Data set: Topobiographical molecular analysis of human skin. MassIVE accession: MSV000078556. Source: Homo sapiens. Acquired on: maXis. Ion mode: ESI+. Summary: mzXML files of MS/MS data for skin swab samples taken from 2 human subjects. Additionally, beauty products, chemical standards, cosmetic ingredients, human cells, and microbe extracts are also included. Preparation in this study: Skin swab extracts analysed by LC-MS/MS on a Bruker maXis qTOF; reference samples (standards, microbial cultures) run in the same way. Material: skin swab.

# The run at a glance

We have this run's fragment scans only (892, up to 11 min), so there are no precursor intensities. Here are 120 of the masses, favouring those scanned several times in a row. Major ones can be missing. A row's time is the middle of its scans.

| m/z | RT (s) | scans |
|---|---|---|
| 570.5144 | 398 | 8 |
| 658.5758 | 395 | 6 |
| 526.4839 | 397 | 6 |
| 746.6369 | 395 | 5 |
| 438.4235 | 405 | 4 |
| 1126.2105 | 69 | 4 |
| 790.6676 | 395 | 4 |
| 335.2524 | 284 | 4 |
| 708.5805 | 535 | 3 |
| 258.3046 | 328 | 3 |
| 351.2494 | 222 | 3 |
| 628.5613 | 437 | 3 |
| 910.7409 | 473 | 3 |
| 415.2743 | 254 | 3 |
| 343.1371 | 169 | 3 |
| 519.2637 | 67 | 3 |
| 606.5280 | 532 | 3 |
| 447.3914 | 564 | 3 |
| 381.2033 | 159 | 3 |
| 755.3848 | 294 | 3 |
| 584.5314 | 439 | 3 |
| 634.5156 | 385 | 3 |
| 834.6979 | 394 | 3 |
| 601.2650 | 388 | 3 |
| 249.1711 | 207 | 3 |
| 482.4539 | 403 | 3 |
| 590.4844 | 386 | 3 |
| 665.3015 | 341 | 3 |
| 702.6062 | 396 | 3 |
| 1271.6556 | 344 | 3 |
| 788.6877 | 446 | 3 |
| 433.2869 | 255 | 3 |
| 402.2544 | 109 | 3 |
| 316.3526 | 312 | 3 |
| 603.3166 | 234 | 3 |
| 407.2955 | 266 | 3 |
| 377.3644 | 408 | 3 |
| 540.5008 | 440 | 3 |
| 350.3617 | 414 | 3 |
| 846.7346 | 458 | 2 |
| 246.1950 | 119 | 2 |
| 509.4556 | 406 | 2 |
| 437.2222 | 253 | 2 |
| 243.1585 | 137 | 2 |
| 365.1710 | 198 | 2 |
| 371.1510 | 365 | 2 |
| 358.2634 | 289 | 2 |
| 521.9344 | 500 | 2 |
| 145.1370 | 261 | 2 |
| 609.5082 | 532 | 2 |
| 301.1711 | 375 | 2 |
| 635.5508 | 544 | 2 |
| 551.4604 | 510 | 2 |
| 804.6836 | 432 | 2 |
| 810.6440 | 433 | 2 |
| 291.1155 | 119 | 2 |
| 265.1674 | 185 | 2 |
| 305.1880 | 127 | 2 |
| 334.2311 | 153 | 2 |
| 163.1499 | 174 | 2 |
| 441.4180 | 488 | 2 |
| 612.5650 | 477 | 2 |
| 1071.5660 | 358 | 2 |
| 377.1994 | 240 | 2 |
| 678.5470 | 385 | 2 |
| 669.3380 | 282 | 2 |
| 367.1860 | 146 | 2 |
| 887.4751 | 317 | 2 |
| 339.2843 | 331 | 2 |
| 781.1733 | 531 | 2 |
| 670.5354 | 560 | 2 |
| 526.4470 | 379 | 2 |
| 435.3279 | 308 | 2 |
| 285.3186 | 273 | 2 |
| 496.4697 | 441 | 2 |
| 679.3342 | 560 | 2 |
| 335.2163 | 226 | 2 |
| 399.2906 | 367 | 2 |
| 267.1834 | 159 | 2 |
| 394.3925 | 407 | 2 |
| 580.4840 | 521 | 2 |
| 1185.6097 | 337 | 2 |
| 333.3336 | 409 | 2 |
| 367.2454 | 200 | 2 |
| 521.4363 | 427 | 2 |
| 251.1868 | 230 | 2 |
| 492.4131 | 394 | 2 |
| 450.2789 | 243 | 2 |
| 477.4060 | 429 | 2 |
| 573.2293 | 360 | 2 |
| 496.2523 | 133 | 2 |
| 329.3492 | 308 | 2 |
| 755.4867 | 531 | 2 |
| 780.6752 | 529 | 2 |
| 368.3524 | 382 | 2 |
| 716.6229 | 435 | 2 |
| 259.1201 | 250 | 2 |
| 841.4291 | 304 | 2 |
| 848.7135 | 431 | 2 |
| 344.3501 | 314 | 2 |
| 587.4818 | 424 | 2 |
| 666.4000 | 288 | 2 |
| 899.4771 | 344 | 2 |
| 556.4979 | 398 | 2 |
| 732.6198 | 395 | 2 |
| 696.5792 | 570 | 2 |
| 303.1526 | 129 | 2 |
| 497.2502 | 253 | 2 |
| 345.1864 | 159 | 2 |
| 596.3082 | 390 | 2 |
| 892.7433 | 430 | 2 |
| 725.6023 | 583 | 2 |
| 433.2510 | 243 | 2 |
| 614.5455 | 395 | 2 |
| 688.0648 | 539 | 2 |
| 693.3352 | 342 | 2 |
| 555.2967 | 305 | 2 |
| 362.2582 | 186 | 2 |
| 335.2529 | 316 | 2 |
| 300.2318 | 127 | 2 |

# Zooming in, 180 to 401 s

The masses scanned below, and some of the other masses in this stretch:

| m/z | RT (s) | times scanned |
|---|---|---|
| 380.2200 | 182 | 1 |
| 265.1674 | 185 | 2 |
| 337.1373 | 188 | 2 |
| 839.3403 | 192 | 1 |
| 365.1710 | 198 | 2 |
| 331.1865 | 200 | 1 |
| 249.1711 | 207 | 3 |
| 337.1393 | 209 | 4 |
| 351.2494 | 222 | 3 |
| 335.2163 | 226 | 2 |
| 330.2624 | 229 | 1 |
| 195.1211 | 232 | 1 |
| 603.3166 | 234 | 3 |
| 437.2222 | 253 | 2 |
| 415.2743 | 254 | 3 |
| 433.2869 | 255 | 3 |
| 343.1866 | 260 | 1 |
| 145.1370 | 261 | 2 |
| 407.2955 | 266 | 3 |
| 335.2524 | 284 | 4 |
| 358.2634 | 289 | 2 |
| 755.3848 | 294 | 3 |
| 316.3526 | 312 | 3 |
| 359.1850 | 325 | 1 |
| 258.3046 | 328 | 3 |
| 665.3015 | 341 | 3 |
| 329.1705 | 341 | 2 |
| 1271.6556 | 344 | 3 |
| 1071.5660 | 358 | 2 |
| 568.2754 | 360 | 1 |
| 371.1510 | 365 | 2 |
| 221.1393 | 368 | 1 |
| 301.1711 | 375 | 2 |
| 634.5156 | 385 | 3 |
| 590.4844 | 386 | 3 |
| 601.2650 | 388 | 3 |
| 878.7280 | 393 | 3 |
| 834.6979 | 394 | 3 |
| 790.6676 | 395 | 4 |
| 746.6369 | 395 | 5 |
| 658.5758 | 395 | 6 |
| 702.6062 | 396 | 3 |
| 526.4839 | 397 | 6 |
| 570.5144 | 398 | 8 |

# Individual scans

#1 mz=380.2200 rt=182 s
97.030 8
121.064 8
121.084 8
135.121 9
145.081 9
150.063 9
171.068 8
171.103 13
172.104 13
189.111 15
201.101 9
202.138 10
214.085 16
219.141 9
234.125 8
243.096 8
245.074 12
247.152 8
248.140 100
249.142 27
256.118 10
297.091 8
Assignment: Ion formula probably C19H30N3O5+. A better scan would help confirm this.

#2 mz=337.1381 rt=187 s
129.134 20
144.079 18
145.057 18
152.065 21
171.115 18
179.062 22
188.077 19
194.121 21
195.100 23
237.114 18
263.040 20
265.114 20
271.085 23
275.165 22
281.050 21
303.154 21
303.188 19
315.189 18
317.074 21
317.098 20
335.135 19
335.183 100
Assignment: Ion formula probably C19H22NaO4+. This ion alone may not settle the call.

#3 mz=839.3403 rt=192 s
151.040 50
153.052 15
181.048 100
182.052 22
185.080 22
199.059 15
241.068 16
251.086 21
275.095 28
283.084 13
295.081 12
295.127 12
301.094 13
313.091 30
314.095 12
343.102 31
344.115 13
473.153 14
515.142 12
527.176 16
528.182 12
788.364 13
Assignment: Ion formula probably C44H53O16+. What was isolated is the M+2 isotope of that ion.

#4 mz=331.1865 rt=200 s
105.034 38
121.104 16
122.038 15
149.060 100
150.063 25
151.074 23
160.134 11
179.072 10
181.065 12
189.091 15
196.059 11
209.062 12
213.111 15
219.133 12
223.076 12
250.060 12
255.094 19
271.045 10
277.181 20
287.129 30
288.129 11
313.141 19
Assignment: Ion formula probably C20H27O4+. A better scan would help confirm this.

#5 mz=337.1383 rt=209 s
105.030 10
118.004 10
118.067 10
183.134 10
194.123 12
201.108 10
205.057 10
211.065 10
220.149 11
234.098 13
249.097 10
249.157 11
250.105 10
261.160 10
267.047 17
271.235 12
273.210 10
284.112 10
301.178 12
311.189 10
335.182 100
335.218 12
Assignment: Ion formula probably C19H22NaO4+. This ion alone may not settle the call.

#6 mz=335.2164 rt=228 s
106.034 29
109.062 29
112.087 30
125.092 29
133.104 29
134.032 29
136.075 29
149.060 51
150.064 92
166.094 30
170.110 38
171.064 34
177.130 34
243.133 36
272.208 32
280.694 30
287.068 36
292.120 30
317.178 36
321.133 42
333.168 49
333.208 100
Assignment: Ion formula probably C18H32NaO4+. This ion alone may not settle the call.

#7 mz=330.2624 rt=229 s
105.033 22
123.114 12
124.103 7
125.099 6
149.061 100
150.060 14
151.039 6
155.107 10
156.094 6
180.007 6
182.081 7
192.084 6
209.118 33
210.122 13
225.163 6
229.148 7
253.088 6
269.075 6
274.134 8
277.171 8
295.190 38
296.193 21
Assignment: Ion formula probably C18H36NO4+. A better scan would help confirm this.

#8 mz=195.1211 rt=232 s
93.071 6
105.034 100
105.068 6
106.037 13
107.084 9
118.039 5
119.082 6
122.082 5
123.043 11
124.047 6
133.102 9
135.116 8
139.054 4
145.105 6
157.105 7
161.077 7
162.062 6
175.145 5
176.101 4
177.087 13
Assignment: Ion formula probably C8H19O5+. Possibly formed in the source.

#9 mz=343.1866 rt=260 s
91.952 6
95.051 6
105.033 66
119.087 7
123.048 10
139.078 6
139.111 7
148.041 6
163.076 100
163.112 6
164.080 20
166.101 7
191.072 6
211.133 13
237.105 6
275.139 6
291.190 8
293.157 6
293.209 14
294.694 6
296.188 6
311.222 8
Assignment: Ion formula probably C14H32O7P+. The call may need more than this one scan.
Possible structures for C14H31O7P [M+H]+ (probability): bis(2-butoxyethyl) 2-hydroxyethyl phosphate, CCCCOCCOP(=O)(OCCO)OCCOCCCC (14%) | other (86%)

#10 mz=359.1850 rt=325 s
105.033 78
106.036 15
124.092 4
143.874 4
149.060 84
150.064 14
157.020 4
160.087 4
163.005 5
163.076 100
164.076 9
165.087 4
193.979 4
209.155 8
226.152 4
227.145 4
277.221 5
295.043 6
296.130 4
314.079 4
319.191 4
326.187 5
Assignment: Ion formula probably C21H27O5+. A better scan would help confirm this.

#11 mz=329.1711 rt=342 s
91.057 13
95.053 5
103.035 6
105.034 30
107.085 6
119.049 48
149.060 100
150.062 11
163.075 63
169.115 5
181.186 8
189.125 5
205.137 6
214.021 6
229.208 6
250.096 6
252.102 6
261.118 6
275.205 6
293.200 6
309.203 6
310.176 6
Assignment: Ion formula probably C20H25O4+. A better scan would help confirm this.

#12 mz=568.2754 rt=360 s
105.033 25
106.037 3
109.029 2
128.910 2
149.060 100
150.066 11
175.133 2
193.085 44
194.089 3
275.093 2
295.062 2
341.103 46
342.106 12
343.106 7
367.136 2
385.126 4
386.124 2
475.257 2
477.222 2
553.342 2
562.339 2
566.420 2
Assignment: Fragments: 341.103 C12H21O11+, 193.085 C11H13O3+, 149.060 C9H9O2+, 105.033 C7H5O+. Ion formula probably C28H42NO11+.

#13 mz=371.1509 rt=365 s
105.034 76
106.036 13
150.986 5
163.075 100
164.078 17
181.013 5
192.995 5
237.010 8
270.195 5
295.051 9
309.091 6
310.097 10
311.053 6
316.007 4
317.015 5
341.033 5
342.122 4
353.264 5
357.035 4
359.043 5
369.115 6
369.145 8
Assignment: Ion formula probably C21H23O6+. A better scan would help confirm this.

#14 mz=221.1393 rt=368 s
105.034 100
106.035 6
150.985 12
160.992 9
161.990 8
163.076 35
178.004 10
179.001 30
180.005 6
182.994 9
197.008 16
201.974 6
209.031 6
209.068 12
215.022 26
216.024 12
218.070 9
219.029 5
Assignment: Ion formula probably C10H21O5+. Possibly formed in the source. Some main peaks are unassigned, so the spectrum may be mixed.

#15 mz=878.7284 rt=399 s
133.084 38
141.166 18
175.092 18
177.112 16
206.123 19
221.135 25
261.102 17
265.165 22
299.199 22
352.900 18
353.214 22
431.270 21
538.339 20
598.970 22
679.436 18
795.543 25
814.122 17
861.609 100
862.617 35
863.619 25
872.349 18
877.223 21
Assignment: Ion formula probably C56H96NO6+. A better scan would help confirm this.

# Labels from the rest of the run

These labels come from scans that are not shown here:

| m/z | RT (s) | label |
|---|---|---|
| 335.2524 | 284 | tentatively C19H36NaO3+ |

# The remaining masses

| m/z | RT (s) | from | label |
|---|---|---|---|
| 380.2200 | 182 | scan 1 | tentatively C19H30N3O5+ |
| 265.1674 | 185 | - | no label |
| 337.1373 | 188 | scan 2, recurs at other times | tentatively C19H22NaO4+ (perhaps background, or a peak's tail) |
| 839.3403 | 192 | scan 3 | perhaps an isotope peak of C44H53O16+ |
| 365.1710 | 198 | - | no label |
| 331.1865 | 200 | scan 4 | tentatively C20H27O4+ |
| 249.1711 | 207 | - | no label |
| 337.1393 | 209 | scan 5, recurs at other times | tentatively C19H22NaO4+ (perhaps background, or a peak's tail) |
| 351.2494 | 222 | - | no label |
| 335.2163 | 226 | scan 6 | tentatively C18H32NaO4+ |
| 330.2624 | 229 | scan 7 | tentatively C18H36NO4+ |
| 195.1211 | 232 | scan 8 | tentatively C8H19O5+ |
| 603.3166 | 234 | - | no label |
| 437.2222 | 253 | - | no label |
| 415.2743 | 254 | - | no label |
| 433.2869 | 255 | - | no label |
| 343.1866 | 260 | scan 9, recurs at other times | tentatively C14H32O7P+ (perhaps background, or a peak's tail) |
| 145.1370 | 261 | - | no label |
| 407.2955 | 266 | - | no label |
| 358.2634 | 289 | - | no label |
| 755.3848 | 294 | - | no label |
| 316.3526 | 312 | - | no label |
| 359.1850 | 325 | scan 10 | tentatively C21H27O5+ |
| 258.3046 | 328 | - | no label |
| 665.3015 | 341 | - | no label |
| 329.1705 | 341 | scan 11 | tentatively C20H25O4+ |
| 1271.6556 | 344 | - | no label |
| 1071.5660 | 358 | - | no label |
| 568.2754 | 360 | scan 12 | tentatively C28H42NO11+ |
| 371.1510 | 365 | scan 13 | tentatively C21H23O6+ |
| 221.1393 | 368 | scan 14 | tentatively C10H21O5+ (the spectrum may be mixed) |
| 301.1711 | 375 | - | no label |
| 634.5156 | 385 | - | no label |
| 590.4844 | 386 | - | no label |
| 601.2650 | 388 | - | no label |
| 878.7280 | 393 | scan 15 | tentatively C56H96NO6+ |
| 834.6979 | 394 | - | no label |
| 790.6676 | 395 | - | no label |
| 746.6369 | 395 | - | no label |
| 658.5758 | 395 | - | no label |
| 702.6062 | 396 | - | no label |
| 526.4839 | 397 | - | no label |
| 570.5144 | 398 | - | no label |